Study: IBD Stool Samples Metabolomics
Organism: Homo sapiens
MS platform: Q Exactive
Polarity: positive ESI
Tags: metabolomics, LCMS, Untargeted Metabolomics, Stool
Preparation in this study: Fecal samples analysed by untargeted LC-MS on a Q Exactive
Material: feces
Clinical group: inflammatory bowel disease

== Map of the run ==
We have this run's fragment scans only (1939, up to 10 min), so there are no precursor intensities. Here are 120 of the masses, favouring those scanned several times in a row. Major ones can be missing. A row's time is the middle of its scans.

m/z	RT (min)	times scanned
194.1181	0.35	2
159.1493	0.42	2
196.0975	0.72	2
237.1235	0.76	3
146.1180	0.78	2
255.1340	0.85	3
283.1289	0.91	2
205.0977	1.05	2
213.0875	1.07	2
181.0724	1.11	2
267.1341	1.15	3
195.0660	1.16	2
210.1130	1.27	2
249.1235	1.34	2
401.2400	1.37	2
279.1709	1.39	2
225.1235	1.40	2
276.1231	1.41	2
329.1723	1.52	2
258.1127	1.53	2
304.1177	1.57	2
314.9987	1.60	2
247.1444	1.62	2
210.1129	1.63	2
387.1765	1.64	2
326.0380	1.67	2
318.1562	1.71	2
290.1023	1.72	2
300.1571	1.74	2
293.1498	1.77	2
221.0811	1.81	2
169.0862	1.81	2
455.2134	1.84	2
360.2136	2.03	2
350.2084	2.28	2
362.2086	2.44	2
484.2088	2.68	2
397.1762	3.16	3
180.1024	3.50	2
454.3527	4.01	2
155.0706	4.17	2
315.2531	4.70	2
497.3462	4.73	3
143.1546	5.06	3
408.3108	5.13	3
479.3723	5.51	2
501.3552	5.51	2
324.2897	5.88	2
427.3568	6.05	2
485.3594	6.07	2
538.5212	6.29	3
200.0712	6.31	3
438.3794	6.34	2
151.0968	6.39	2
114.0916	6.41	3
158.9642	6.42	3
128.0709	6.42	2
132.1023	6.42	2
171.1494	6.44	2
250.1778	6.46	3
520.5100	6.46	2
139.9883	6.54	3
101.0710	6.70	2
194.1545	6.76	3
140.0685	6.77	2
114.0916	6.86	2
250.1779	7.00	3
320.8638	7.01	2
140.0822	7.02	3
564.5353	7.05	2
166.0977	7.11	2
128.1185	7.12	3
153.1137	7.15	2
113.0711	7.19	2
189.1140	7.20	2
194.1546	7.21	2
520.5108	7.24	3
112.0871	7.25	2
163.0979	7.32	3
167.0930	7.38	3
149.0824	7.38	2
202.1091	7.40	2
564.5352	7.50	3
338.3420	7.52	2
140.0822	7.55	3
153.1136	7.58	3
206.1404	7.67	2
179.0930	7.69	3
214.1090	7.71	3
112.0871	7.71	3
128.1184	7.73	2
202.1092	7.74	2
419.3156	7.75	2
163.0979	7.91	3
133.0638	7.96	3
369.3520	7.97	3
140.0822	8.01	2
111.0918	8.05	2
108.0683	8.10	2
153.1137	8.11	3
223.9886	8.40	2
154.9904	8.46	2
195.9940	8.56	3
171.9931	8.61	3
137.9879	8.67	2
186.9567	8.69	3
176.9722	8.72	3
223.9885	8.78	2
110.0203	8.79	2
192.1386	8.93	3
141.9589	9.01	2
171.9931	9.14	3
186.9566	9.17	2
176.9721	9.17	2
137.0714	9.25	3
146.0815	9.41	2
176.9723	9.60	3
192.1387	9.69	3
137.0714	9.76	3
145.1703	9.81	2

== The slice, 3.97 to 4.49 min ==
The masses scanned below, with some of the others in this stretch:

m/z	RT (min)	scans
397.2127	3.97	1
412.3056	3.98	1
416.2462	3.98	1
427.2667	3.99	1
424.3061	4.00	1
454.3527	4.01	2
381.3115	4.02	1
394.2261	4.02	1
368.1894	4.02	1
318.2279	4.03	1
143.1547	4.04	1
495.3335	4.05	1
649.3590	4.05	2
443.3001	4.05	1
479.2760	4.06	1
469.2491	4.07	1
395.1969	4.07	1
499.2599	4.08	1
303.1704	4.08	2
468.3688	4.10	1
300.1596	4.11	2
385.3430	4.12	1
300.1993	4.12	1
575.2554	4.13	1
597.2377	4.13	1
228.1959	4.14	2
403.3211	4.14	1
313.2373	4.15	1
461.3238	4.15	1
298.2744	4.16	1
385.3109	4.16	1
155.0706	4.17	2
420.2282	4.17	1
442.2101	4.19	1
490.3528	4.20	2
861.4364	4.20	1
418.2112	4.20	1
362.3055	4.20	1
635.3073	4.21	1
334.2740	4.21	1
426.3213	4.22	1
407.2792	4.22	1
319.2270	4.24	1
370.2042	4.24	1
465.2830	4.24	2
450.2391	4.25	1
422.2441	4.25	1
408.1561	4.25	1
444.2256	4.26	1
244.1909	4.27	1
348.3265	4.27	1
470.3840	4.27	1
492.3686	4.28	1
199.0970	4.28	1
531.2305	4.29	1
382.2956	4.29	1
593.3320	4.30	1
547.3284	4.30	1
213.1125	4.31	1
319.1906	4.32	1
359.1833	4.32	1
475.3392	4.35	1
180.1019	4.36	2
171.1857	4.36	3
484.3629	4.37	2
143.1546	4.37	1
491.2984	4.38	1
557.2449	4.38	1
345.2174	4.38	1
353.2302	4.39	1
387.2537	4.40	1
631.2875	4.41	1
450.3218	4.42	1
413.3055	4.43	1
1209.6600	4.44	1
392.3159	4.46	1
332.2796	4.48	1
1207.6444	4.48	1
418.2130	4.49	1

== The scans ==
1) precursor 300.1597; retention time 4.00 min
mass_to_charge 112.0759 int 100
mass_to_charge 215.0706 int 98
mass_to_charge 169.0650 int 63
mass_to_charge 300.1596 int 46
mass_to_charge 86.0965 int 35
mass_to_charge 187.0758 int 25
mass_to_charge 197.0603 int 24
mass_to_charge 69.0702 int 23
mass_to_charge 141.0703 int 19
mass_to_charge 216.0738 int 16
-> Tentatively O=C(C=CC=CC=Cc1ccc(O)c(O)c1)N1CCCCC1 (C18H21NO3, [M+H]+).
Ranked candidates for C18H21NO3 [M+H]+: O=C(C=CC=CC=Cc1ccc(O)c(O)c1)N1CCCCC1, p=56%; none of these, p=44%
Fragment ions: 69.0702 = C5H9+; 86.0965 = C5H12N+; 112.0759 = C6H10NO+; 141.0703 = C11H9+; 169.0650 = C12H9O+; 187.0758 = C12H11O2+; 197.0603 = C13H9O2+; 215.0706 = C13H11O3+ (C5H11N lost); 300.1596 = C18H22NO3+ (precursor)

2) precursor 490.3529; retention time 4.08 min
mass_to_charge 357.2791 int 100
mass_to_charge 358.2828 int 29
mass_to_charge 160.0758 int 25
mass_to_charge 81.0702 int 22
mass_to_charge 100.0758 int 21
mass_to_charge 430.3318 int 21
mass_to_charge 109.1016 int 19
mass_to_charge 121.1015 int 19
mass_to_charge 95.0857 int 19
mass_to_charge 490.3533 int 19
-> Ion formula C29H48NO5+; adduct and structure open. Class: Steroids and steroid derivatives.
Fragment ions: 81.0702 = C6H9+; 95.0857 = C7H11+; 100.0758 = C5H10NO+; 109.1016 = C8H13+; 121.1015 = C9H13+; 160.0758 = C10H10NO+; 357.2791 = C24H37O2+; 430.3318 = C27H44NO3+ (C2H4O2 lost); 490.3533 = C29H48NO5+ (precursor)

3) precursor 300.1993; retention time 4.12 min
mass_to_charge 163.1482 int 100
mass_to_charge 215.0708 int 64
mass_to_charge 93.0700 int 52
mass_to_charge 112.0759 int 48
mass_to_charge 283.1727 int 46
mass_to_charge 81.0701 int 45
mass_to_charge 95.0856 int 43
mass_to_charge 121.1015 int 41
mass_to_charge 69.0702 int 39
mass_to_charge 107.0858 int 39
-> Best ion formula, uncertain: C16H30NO2S+.
Fragment ions: 69.0702 = C5H9+; 81.0701 = C6H9+; 93.0700 = C7H9+; 95.0856 = C7H11+; 107.0858 = C8H11+; 112.0759 = C6H10NO+; 121.1015 = C9H13+; 163.1482 = C12H19+; 283.1727 = C16H27O2S+ (NH3 lost)

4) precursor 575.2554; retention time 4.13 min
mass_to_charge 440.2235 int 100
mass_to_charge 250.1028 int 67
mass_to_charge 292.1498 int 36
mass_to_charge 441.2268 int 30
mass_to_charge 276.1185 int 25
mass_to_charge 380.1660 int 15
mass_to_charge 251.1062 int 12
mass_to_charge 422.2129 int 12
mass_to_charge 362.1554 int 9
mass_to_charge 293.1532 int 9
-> [M+H]+ of C33H35FN2O6. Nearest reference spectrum para-Hydroxyatorvastatin, CC(C)c1c(C(=O)Nc2ccc(O)cc2)c(-c2ccccc2)c(-c2ccc(F)cc2)n1CCC(O)CC(O)CC(=O)O; the fit is partial, so an isomer is as likely. Could also be ortho-Hydroxyatorvastatin (CC(C)c1c(C(=O)Nc2ccccc2O)c(-c2ccccc2)c(-c2ccc(F)cc2)n1CCC(O)CC(O)CC(=O)O).
Fragment ions: 250.1028 = C17H13FN+; 276.1185 = C19H15FN+; 292.1498 = C20H19FN+

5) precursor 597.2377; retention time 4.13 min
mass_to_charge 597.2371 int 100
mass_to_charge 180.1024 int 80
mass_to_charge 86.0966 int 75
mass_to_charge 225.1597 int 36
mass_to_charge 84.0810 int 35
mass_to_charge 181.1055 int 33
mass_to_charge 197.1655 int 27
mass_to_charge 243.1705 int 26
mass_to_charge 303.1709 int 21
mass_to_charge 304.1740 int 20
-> Appears at about the same time as scan 4, and together they fit one molecule, C33H35FN2O6, as [M+H]+ there and [M+Na]+ here. Likely para-Hydroxyatorvastatin, CC(C)c1c(C(=O)Nc2ccc(O)cc2)c(-c2ccccc2)c(-c2ccc(F)cc2)n1CCC(O)CC(O)CC(=O)O (C33H35FN2O6, [M+Na]+). Another ion of the same compound would help confirm this.
Fragment ions: 84.0810 = C5H10N+; 86.0966 = C5H12N+; 180.1024 = C10H14NO2+; 197.1655 = C11H21N2O+; 225.1597 = C12H21N2O2+; 243.1705 = C12H23N2O3+; 597.2371 = C33H35FN2NaO6+ (precursor)

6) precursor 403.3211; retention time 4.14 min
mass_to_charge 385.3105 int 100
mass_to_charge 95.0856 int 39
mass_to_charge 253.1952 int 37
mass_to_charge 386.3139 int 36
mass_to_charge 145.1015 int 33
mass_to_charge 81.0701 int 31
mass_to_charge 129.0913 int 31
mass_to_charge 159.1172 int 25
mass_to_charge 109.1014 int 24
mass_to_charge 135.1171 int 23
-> Ion formula C26H43O3+; adduct and structure open.
Fragment ions: 81.0701 = C6H9+; 95.0856 = C7H11+; 109.1014 = C8H13+; 129.0913 = C7H13O2+; 135.1171 = C10H15+; 145.1015 = C11H13+; 159.1172 = C12H15+; 385.3105 = C26H41O2+ (H2O lost)

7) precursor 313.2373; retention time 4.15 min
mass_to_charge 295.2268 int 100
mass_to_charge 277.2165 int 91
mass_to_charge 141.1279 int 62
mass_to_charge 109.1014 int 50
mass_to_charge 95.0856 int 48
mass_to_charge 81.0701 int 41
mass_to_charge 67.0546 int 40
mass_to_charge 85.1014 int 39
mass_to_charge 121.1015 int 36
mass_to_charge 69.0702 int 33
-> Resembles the [M+H-H2O]+ spectrum of FA 18:1;O2 (m/z 297.2424); the precursor differs by +O. Ion formula C18H33O4+. Treat the relationship as a lead only.
Fragment ions: 67.0546 = C5H7+; 69.0702 = C5H9+; 81.0701 = C6H9+; 85.1014 = C6H13+; 95.0856 = C7H11+; 109.1014 = C8H13+; 121.1015 = C9H13+; 277.2165 = C18H29O2+ (2 H2O lost); 295.2268 = C18H31O3+ (H2O lost)

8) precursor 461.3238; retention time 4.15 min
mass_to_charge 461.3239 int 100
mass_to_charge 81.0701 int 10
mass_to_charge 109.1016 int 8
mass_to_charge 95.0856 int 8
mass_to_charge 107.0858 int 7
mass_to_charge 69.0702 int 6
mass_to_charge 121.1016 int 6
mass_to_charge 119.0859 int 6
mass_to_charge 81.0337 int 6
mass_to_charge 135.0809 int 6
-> Ion C26H46NaO5+, likely [M+Na]+ of C26H46O5; structure open. Class: Steroids and steroid derivatives. Another ion of the same compound would help confirm this.
Fragment ions: 69.0702 = C5H9+; 81.0337 = C5H5O+; 81.0701 = C6H9+; 95.0856 = C7H11+; 107.0858 = C8H11+; 109.1016 = C8H13+; 119.0859 = C9H11+; 121.1016 = C9H13+; 135.0809 = C9H11O+; 461.3239 = C26H46NaO5+ (precursor)

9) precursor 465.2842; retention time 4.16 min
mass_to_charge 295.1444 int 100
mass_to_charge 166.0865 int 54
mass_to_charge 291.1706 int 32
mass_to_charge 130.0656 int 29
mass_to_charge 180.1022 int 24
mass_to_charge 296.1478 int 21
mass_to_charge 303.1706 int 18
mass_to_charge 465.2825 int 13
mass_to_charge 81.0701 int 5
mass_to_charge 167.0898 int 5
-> Small ions: 130.0656 C9H8N+, 81.0701 C6H9+.

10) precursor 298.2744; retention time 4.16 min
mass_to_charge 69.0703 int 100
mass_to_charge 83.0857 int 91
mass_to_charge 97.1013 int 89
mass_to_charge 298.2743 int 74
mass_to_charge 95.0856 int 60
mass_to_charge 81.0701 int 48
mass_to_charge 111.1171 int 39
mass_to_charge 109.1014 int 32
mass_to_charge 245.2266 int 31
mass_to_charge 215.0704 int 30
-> Ion formula C18H36NO2+; adduct and structure open.
Fragment ions: 69.0703 = C5H9+; 81.0701 = C6H9+; 83.0857 = C6H11+; 95.0856 = C7H11+; 97.1013 = C7H13+; 109.1014 = C8H13+; 111.1171 = C8H15+; 245.2266 = C18H29+ (2 H2O + NH3 lost); 298.2743 = C18H36NO2+ (precursor)

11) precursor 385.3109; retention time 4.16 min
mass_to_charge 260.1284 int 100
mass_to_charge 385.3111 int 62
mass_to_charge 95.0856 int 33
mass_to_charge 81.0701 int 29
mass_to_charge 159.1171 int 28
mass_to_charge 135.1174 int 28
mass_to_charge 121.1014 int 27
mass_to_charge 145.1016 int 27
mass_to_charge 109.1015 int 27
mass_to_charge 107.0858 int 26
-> Ion formula C26H41O2+; adduct and structure open. Class: Steroids and steroid derivatives.
Fragment ions: 81.0701 = C6H9+; 95.0856 = C7H11+; 107.0858 = C8H11+; 109.1015 = C8H13+; 121.1014 = C9H13+; 135.1174 = C10H15+; 145.1016 = C11H13+; 159.1171 = C12H15+; 385.3111 = C26H41O2+ (precursor)

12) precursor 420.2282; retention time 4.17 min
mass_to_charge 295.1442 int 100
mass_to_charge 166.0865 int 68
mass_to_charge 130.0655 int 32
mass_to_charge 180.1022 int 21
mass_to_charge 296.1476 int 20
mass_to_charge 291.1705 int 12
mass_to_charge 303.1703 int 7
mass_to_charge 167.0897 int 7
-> Best ion formula, uncertain: C25H30N3O3+.
Fragment ions: 130.0655 = C9H8N+; 166.0865 = C9H12NO2+; 180.1022 = C10H14NO2+; 291.1705 = C16H23N2O3+; 295.1442 = C18H19N2O2+; 303.1703 = C17H23N2O3+

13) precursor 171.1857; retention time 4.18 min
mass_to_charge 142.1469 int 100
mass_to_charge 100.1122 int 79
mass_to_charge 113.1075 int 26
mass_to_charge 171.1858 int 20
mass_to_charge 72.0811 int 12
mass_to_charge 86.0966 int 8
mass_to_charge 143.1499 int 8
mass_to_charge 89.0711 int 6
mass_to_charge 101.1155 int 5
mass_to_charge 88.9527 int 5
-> Ion C10H23N2+, likely [M+H]+ of C10H22N2; structure open.
Ranked candidates for C10H22N2 [M+H]+: N,N,N',N'-tetraethylethene-1,2-diamine, CCN(C=CN(CC)CC)CC, p=17%; none of these, p=83%
Fragment ions: 72.0811 = C4H10N+ (C6H13N lost); 86.0966 = C5H12N+ (C5H11N lost); 100.1122 = C6H14N+ (C4H9N lost); 113.1075 = C6H13N2+ (C4H10 lost); 171.1858 = C10H23N2+ (precursor)

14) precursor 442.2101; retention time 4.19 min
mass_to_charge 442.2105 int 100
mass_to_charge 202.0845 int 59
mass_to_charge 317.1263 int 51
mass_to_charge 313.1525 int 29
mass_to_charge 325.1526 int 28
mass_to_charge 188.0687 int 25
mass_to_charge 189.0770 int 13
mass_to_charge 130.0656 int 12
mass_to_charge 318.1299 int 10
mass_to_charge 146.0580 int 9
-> Ion C25H29N3NaO3+, likely [M+Na]+ of C25H29N3O3; structure open.
Fragment ions: 130.0656 = C9H8N+; 146.0580 = C7H9NNaO+; 188.0687 = C9H11NNaO2+; 189.0770 = C9H12NNaO2+•; 202.0845 = C10H13NNaO2+; 313.1525 = C16H22N2NaO3+; 317.1263 = C18H18N2NaO2+; 325.1526 = C17H22N2NaO3+; 442.2105 = C25H29N3NaO3+ (precursor)

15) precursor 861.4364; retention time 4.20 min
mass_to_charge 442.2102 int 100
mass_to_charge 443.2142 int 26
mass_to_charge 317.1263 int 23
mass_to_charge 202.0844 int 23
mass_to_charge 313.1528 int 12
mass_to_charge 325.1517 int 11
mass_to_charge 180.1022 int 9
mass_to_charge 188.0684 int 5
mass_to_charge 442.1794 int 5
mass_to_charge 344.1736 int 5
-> Best ion formula, uncertain: C50H58N6NaO6+.
Fragment ions: 180.1022 = C10H14NO2+; 188.0684 = C9H11NNaO2+; 202.0844 = C10H13NNaO2+; 313.1528 = C16H22N2NaO3+

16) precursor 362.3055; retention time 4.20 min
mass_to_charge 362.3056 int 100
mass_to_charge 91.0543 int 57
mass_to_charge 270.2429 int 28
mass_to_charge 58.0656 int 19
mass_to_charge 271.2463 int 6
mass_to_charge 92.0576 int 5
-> [M]+ of C23H40NO2; probably C[N+](C)(CCCCCCCCCCCCCC(=O)O)Cc1ccccc1 or a near isomer. Class: Benzene and substituted derivatives.
Fragment ions: 58.0656 = C3H8N+; 91.0543 = C7H7+; 270.2429 = C16H32NO2+ (C7H8 lost); 362.3056 = C23H40NO2+ (precursor)

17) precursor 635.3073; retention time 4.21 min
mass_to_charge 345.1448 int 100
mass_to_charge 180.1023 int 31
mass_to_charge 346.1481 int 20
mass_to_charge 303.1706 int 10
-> Ion C34H43N4O8+, likely [M+H]+ of C34H42N4O8; structure open. Class: Tetrapyrroles and derivatives.
Fragment ions: 180.1023 = C10H14NO2+; 303.1706 = C17H23N2O3+; 345.1448 = C18H21N2O5+

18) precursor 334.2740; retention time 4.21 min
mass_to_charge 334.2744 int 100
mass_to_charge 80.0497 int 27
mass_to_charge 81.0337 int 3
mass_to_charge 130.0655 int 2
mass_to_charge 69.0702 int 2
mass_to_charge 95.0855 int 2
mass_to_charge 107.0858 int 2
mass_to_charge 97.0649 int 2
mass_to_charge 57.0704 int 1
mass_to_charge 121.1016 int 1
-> Ion C21H36NO2+, likely [M]+ of C21H36NO2; structure open.
Ranked candidates for C21H36NO2 [M]+: 16-pyridin-1-ium-1-ylhexadecanoic acid, O=C(O)CCCCCCCCCCCCCCC[n+]1ccccc1, p=31%; none of these, p=69%
Fragment ions: 57.0704 = C4H9+; 69.0702 = C5H9+; 80.0497 = C5H6N+; 81.0337 = C5H5O+; 95.0855 = C7H11+; 97.0649 = C6H9O+; 107.0858 = C8H11+; 121.1016 = C9H13+; 130.0655 = C9H8N+; 334.2744 = C21H36NO2+ (precursor)

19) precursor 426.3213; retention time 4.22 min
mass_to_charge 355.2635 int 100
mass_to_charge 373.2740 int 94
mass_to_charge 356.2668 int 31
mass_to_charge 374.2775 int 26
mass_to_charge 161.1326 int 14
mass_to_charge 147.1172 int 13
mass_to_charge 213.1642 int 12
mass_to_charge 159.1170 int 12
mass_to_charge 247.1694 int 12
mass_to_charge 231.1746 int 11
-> [M+NH4]+ of C24H40O5: cholic acid, CC(CCC(=O)O)C1CCC2C3C(O)CC4CC(O)CCC4(C)C3CC(O)C12C, or an isomer much like it.
Ranked candidates for C24H40O5 [M+NH4]+: cholic acid, CC(CCC(=O)O)C1CCC2C3C(O)CC4CC(O)CCC4(C)C3CC(O)C12C, p=45%; Muricholic acid, CC(CCC(=O)O)C1CCC2C3C(O)C(O)C4CC(O)CCC4(C)C3CCC12C, p=10%; CC(CCC(=O)O)C1C(O)CC2C3C(O)CC4CCCCC4(C)C3CC(O)C21C, p=7%; CC(CCC(=O)O)C1CC(O)C2C3CCC4CC(O)CCC4(C)C3C(O)CC12C, p=5%; 1,3,12-Trihydroxycholan-24-oic acid, CC(CCC(=O)O)C1CCC2C3CCC4CC(O)CC(O)C4(C)C3CC(O)C12C, p=4%; none of these, p=29%
Fragment ions: 147.1172 = C11H15+; 159.1170 = C12H15+; 161.1326 = C12H17+; 213.1642 = C16H21+; 231.1746 = C16H23O+; 355.2635 = C24H35O2+; 373.2740 = C24H37O3+ (2 H2O + NH3 lost)

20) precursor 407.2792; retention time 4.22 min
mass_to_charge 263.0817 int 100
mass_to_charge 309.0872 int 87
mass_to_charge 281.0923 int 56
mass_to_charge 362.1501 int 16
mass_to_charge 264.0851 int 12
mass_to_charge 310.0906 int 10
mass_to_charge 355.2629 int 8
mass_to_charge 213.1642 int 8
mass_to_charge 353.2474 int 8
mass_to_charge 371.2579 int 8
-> Ion formula C24H39O5+; adduct and structure open. This scan alone may not settle the call. Much of the strong signal is not assigned to this ion.

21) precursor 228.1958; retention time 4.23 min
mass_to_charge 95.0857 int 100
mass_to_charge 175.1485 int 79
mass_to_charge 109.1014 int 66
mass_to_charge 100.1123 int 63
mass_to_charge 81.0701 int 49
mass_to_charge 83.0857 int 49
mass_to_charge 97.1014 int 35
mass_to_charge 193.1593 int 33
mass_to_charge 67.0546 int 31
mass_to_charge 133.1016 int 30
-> Ion formula C13H26NO2+; adduct and structure open. Class: Fatty Acyls.
Fragment ions: 67.0546 = C5H7+; 81.0701 = C6H9+; 83.0857 = C6H11+; 95.0857 = C7H11+; 97.1014 = C7H13+; 100.1123 = C6H14N+; 109.1014 = C8H13+; 133.1016 = C10H13+; 175.1485 = C13H19+ (2 H2O + NH3 lost); 193.1593 = C13H21O+ (H2O + NH3 lost)

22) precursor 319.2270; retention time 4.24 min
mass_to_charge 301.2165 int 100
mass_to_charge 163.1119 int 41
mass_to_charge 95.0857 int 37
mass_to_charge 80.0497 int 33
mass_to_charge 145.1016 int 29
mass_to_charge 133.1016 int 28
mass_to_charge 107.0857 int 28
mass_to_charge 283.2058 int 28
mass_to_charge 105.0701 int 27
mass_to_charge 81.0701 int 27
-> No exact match. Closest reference: FA 18:2;O3 ([M+H-2H2O]+ 293.2111), shifted by +26.0157 (+C2H2). That gives C20H31O3+. The formula is firmer than the structure.
Fragment ions: 81.0701 = C6H9+; 95.0857 = C7H11+; 105.0701 = C8H9+; 107.0857 = C8H11+; 133.1016 = C10H13+; 145.1016 = C11H13+; 163.1119 = C11H15O+; 283.2058 = C20H27O+ (2 H2O lost); 301.2165 = C20H29O2+ (H2O lost)

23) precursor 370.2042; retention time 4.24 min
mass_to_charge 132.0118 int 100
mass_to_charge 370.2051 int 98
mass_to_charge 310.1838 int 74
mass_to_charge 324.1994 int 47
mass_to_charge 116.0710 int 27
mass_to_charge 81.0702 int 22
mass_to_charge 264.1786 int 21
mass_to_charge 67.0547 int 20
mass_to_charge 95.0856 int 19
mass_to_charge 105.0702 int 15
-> Ion C19H32NO4S+, likely [M+H]+ of C19H31NO4S; structure open. Class: Carboxylic acids and derivatives.
Fragment ions: 67.0547 = C5H7+; 81.0702 = C6H9+; 95.0856 = C7H11+; 105.0702 = C8H9+; 116.0710 = C5H10NO2+; 132.0118 = C4H6NO2S+; 264.1786 = C16H26NS+; 310.1838 = C17H28NO2S+ (C2H4O2 lost); 324.1994 = C18H30NO2S+ (CH2O2 lost); 370.2051 = C19H32NO4S+ (precursor)

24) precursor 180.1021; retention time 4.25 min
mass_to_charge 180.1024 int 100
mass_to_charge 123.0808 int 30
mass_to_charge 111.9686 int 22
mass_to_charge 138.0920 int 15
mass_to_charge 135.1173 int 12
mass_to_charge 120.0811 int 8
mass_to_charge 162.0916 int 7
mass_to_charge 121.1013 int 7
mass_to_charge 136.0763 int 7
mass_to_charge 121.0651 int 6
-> Ion formula C10H14NO2+; adduct and structure open. May be an in-source fragment.
Fragment ions: 120.0811 = C8H10N+ (C2H4O2 lost); 121.0651 = C8H9O+ (C2H5NO lost); 121.1013 = C9H13+ (CHNO2 lost); 123.0808 = C8H11O+ (C2H3NO lost); 136.0763 = C8H10NO+ (C2H4O lost); 138.0920 = C8H12NO+ (C2H2O lost); 162.0916 = C10H12NO+ (H2O lost); 180.1024 = C10H14NO2+ (precursor)

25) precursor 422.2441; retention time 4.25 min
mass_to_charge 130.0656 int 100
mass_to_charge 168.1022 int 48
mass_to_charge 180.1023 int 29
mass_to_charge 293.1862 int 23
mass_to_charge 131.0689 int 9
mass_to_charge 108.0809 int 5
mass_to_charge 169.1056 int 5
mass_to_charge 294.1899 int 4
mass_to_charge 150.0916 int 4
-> Ion C25H32N3O3+, likely [M+H]+ of C25H31N3O3; structure open.
Fragment ions: 108.0809 = C7H10N+; 130.0656 = C9H8N+; 150.0916 = C9H12NO+; 168.1022 = C9H14NO2+; 180.1023 = C10H14NO2+; 293.1862 = C16H25N2O3+

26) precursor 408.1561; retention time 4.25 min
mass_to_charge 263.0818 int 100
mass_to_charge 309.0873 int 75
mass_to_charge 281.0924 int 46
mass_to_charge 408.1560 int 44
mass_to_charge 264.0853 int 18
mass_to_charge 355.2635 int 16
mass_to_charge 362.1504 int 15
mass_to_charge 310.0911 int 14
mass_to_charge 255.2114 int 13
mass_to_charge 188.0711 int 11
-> Ion C22H22N3O5+, likely [M+H]+ of C22H21N3O5; structure open. This scan alone may not settle the call.
Fragment ions: 188.0711 = C11H10NO2+; 263.0818 = C16H11N2O2+; 281.0924 = C16H13N2O3+; 309.0873 = C17H13N2O4+ (C5H9NO lost); 362.1504 = C21H20N3O3+ (CH2O2 lost); 408.1560 = C22H22N3O5+ (precursor)

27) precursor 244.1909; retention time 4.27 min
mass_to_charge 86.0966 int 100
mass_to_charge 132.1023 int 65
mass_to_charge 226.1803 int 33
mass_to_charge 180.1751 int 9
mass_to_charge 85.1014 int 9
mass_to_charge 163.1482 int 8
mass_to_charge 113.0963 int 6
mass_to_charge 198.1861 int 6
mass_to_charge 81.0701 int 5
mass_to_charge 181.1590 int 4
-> Ion C13H26NO3+, likely [M+H]+ of C13H25NO3; structure open.
Fragment ions: 81.0701 = C6H9+; 85.1014 = C6H13+; 86.0966 = C5H12N+; 113.0963 = C7H13O+; 132.1023 = C6H14NO2+; 163.1482 = C12H19+; 180.1751 = C12H22N+ (CH2O2 + H2O lost); 181.1590 = C12H21O+ (CH5NO2 lost); 198.1861 = C12H24NO+ (CH2O2 lost); 226.1803 = C13H24NO2+ (H2O lost)

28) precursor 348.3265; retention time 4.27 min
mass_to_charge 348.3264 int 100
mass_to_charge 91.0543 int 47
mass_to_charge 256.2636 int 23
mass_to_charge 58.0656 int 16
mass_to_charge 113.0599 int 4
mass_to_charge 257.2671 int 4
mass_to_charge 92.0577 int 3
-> Ion C23H42NO+, likely [M]+ of C23H42NO; structure open. Class: Benzene and substituted derivatives.
Ranked candidates for C23H42NO [M]+: CCCCCCCCCCCCC(O)C[N+](C)(C)Cc1ccccc1 (in silico), p=8%; CC(O)CCCCCCCCCCCC[N+](C)(C)Cc1ccccc1 (in silico), p=3%; none of these, p=89%
Fragment ions: 58.0656 = C3H8N+; 91.0543 = C7H7+; 256.2636 = C16H34NO+ (C7H8 lost); 348.3264 = C23H42NO+ (precursor)

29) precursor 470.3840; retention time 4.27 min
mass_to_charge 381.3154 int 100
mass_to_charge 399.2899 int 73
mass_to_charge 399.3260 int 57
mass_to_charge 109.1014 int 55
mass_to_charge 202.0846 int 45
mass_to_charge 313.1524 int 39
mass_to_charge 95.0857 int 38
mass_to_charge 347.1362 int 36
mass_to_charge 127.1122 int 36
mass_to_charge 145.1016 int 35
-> Ion formula C27H52NO5+; adduct and structure open. Class: Steroids and steroid derivatives.
Fragment ions: 95.0857 = C7H11+; 109.1014 = C8H13+; 127.1122 = C8H15O+; 145.1016 = C11H13+; 381.3154 = C27H41O+; 399.3260 = C27H43O2+

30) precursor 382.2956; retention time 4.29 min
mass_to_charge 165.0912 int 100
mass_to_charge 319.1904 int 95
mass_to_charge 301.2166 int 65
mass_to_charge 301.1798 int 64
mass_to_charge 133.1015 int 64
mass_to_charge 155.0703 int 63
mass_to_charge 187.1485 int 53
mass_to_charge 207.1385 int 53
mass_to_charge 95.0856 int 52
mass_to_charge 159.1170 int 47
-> Ion C22H40NO4+, likely [M+NH4]+ of C22H36O4; structure open.
Fragment ions: 95.0856 = C7H11+; 133.1015 = C10H13+; 155.0703 = C8H11O3+; 159.1170 = C12H15+; 165.0912 = C10H13O2+; 187.1485 = C14H19+; 207.1385 = C13H19O2+; 301.2166 = C20H29O2+

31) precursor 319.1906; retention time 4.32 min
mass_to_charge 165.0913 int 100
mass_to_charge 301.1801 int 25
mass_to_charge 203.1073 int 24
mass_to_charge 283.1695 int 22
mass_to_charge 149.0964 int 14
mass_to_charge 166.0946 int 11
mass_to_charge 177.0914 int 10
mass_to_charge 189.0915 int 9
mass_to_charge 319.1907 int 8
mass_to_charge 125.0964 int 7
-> Ion formula C19H27O4+; adduct and structure open.
Fragment ions: 125.0964 = C8H13O+; 149.0964 = C10H13O+; 165.0913 = C10H13O2+; 177.0914 = C11H13O2+; 189.0915 = C12H13O2+; 203.1073 = C13H15O2+; 283.1695 = C19H23O2+ (2 H2O lost); 301.1801 = C19H25O3+ (H2O lost); 319.1907 = C19H27O4+ (precursor)

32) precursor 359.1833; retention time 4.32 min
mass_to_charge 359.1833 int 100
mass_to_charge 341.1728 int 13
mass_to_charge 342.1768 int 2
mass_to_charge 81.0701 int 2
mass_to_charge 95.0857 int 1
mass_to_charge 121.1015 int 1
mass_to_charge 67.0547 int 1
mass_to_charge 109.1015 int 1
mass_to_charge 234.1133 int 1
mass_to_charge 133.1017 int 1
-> Ion C19H28NaO5+, likely [M+Na]+ of C19H28O5; structure open.
Fragment ions: 67.0547 = C5H7+; 81.0701 = C6H9+; 95.0857 = C7H11+; 109.1015 = C8H13+; 121.1015 = C9H13+; 133.1017 = C10H13+; 341.1728 = C19H26NaO4+ (H2O lost); 359.1833 = C19H28NaO5+ (precursor)

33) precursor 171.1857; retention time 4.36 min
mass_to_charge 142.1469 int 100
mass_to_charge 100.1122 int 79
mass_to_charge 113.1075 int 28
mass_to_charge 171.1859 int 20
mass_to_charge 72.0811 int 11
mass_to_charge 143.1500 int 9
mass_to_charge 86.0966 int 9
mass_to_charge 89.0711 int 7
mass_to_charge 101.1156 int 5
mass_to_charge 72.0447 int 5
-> Ion C10H23N2+, likely [M+H]+ of C10H22N2; structure open.
Ranked candidates for C10H22N2 [M+H]+: N,N,N',N'-tetraethylethene-1,2-diamine, CCN(C=CN(CC)CC)CC, p=17%; none of these, p=83%
Fragment ions: 72.0811 = C4H10N+ (C6H13N lost); 86.0966 = C5H12N+ (C5H11N lost); 100.1122 = C6H14N+ (C4H9N lost); 113.1075 = C6H13N2+ (C4H10 lost); 171.1859 = C10H23N2+ (precursor)

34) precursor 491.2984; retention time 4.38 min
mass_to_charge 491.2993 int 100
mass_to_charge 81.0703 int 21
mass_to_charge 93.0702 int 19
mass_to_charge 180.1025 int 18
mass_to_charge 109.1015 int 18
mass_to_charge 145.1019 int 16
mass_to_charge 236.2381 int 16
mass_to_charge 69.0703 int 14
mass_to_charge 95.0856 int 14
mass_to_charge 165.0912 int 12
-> Ion C26H44NaO7+, likely [M+Na]+ of C26H44O7; structure open. Class: Prenol lipids. This scan alone may not settle the call.
Fragment ions: 69.0703 = C5H9+; 81.0703 = C6H9+; 93.0702 = C7H9+; 95.0856 = C7H11+; 109.1015 = C8H13+; 145.1019 = C11H13+; 165.0912 = C10H13O2+; 491.2993 = C26H44NaO7+ (precursor)

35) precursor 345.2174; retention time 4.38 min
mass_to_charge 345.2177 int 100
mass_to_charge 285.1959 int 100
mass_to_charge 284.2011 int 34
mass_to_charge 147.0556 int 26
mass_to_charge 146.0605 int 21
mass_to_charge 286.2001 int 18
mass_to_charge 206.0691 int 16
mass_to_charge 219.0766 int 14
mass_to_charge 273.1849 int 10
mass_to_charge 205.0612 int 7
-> Ion C20H29N2O3+, likely [M+H]+ of C20H28N2O3; structure open.
Fragment ions: 146.0605 = C9H8NO+; 147.0556 = C8H7N2O+; 205.0612 = C10H9N2O3+; 206.0691 = C10H10N2O3+•; 219.0766 = C11H11N2O3+; 273.1849 = C18H25O2+ (C2H4N2O lost); 284.2011 = C19H26NO+ (CH3NO2 lost); 285.1959 = C18H25N2O+ (C2H4O2 lost); 345.2177 = C20H29N2O3+ (precursor)

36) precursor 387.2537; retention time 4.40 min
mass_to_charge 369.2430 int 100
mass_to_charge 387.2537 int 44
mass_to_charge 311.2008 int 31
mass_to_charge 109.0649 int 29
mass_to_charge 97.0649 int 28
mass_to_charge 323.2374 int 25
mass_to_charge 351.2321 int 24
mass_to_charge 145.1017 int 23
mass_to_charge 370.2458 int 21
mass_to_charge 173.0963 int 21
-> Ion formula C24H35O4+; adduct and structure open. Class: Steroids and steroid derivatives.
Fragment ions: 97.0649 = C6H9O+; 109.0649 = C7H9O+; 145.1017 = C11H13+; 173.0963 = C12H13O+; 311.2008 = C21H27O2+ (C3H8O2 lost); 323.2374 = C23H31O+ (CH2O2 + H2O lost); 351.2321 = C24H31O2+ (2 H2O lost); 369.2430 = C24H33O3+ (H2O lost); 387.2537 = C24H35O4+ (precursor)

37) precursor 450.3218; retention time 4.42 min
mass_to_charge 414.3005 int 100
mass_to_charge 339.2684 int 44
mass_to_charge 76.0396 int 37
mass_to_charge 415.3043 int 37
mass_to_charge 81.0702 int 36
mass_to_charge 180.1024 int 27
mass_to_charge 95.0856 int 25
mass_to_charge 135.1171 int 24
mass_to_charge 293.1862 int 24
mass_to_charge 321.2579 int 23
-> [M+H]+ of C26H43NO5: Glycoursodeoxycholic acid, CC(CCC(=O)NCC(=O)O)C1CCC2C3C(O)CC4CC(O)CCC4(C)C3CCC12C, or an isomer much like it. Class: Steroids and steroid derivatives.
Ranked candidates for C26H43NO5 [M+H]+: Glycoursodeoxycholic acid, CC(CCC(=O)NCC(=O)O)C1CCC2C3C(O)CC4CC(O)CCC4(C)C3CCC12C, p=38%; glycodeoxycholic acid, CC(CCC(=O)NCC(=O)O)C1CCC2C3CCC4CC(O)CCC4(C)C3CC(O)C12C, p=6%; Glycohyodeoxycholic acid, CC(CCC(=O)NCC(=O)O)C1CCC2C3CC(O)C4CC(O)CCC4(C)C3CCC12C, p=5%; none of these, p=51%
Fragment ions: 76.0396 = C2H6NO2+; 81.0702 = C6H9+; 95.0856 = C7H11+; 135.1171 = C10H15+; 180.1024 = C10H14NO2+; 321.2579 = C24H33+; 339.2684 = C24H35O+; 414.3005 = C26H40NO3+ (2 H2O lost)

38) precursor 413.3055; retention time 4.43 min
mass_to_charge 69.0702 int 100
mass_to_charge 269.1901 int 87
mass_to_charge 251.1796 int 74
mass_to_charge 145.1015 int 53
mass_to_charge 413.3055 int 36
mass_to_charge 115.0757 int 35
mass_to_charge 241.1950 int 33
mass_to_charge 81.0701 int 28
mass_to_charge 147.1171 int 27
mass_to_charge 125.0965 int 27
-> Ion formula C27H41O3+; adduct and structure open.
Fragment ions: 69.0702 = C5H9+; 81.0701 = C6H9+; 115.0757 = C6H11O2+; 125.0965 = C8H13O+; 145.1015 = C11H13+; 147.1171 = C11H15+; 241.1950 = C18H25+; 251.1796 = C19H23+; 269.1901 = C19H25O+; 413.3055 = C27H41O3+ (precursor)

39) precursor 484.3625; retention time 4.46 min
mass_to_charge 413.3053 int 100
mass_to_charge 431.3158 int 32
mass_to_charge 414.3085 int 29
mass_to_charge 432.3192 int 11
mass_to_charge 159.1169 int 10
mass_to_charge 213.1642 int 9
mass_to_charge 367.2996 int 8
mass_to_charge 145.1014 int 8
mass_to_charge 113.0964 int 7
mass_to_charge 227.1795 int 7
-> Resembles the [M+NH4]+ spectrum of trihydroxycholestanoic acid (CC(CCCC(C)C1CCC2C3C(O)CC4CC(O)CCC4(C)C3CC(O)C12C)C(=O)O, m/z 468.3684); the precursor differs by +O. Formula C27H46O6, [M+NH4]+. Probably an extra oxygen (hydroxylated or oxidized form); the site is not known. The scaffold is a hypothesis.
Fragment ions: 113.0964 = C7H13O+; 145.1014 = C11H13+; 159.1169 = C12H15+; 213.1642 = C16H21+; 227.1795 = C17H23+; 413.3053 = C27H41O3+; 431.3158 = C27H43O4+ (2 H2O + NH3 lost)

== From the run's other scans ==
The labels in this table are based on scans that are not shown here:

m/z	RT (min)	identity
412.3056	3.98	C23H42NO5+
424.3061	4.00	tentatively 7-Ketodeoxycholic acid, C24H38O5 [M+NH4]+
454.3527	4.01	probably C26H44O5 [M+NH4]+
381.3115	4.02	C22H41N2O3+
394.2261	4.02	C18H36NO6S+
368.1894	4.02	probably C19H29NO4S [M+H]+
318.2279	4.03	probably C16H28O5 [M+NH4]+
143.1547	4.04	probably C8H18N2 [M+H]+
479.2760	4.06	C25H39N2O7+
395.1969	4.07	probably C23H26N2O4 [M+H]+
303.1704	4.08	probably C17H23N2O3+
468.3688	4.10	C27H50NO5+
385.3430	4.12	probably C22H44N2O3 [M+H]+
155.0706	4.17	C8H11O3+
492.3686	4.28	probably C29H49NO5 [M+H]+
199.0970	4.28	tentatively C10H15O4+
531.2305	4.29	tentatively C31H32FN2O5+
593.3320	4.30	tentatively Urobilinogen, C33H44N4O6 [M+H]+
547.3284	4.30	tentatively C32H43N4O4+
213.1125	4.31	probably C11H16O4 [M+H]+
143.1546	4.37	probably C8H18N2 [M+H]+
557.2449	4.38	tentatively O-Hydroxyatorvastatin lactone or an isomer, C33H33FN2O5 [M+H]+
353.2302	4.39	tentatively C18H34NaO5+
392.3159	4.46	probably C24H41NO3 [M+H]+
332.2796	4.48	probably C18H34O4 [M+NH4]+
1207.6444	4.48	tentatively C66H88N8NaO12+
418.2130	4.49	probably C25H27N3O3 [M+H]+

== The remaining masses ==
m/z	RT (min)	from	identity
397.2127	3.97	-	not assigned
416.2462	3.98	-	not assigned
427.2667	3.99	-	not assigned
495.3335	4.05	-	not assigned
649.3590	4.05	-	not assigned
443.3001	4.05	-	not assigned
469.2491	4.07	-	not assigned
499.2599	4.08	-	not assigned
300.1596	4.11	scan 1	tentatively O=C(C=CC=CC=Cc1ccc(O)c(O)c1)N1CCCCC1, C18H21NO3 [M+H]+
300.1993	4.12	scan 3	tentatively C16H30NO2S+
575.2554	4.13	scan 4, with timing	probably [M+H]+ of the molecule that gives 597.2377 (likely para-Hydroxyatorvastatin)
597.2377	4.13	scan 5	likely para-Hydroxyatorvastatin, C33H35FN2O6 [M+Na]+
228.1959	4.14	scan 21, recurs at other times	C13H26NO2+ (perhaps background, or a peak's tail)
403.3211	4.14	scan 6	C26H43O3+
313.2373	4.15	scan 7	C18H33O4+
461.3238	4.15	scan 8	probably C26H46O5 [M+Na]+
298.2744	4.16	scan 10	C18H36NO2+
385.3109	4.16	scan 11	C26H41O2+
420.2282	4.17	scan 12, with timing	probably [M+H]+ of the molecule that gives 442.2101 (C25H29N3O3)
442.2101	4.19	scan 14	probably C25H29N3O3 [M+Na]+
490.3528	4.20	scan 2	C29H48NO5+
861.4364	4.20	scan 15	tentatively C50H58N6NaO6+
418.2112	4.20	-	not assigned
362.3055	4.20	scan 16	likely C[N+](C)(CCCCCCCCCCCCCC(=O)O)Cc1ccccc1 or an isomer, C23H40NO2 [M]+
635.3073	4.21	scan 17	probably C34H42N4O8 [M+H]+
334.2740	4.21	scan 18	probably C21H36NO2 [M]+
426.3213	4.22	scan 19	cholic acid or an isomer, C24H40O5 [M+NH4]+
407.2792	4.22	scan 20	probably C24H39O5+ (the spectrum may be mixed)
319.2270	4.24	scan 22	C20H31O3+
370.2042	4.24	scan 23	probably C19H31NO4S [M+H]+
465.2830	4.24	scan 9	not assigned
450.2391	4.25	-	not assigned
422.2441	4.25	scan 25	probably C25H31N3O3 [M+H]+
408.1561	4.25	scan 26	probably C22H21N3O5 [M+H]+
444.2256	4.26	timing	probably [M+Na]+ of the molecule that gives 422.2441 (C25H31N3O3)
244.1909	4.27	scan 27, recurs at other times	probably C13H25NO3 [M+H]+ (perhaps background, or a peak's tail)
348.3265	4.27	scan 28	probably C23H42NO [M]+
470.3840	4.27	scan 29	C27H52NO5+
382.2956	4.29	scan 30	probably C22H36O4 [M+NH4]+
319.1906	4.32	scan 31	C19H27O4+
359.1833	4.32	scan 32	probably C19H28O5 [M+Na]+
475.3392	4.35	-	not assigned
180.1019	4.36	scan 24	C10H14NO2+
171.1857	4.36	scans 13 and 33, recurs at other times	probably C10H22N2 [M+H]+ (perhaps background, or a peak's tail)
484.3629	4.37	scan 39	probably C27H46O6 [M+NH4]+
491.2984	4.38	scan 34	probably C26H44O7 [M+Na]+
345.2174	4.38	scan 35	probably C20H28N2O3 [M+H]+
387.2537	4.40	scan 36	C24H35O4+
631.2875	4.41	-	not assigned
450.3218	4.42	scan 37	Glycoursodeoxycholic acid or an isomer, C26H43NO5 [M+H]+
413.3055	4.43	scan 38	C27H41O3+
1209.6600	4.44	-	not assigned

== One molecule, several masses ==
- At 4.13 min, 2 masses probably come from one molecule, likely para-Hydroxyatorvastatin (C33H35FN2O6): 597.2377 [M+Na]+ and 575.2554 [M+H]+.
- At 4.19 min, 2 masses probably come from one molecule, C25H29N3O3: 442.2101 [M+Na]+ and 420.2282 [M+H]+.
- At 4.25 min, 2 masses probably come from one molecule, C25H31N3O3: 422.2441 [M+H]+ and 444.2256 [M+Na]+.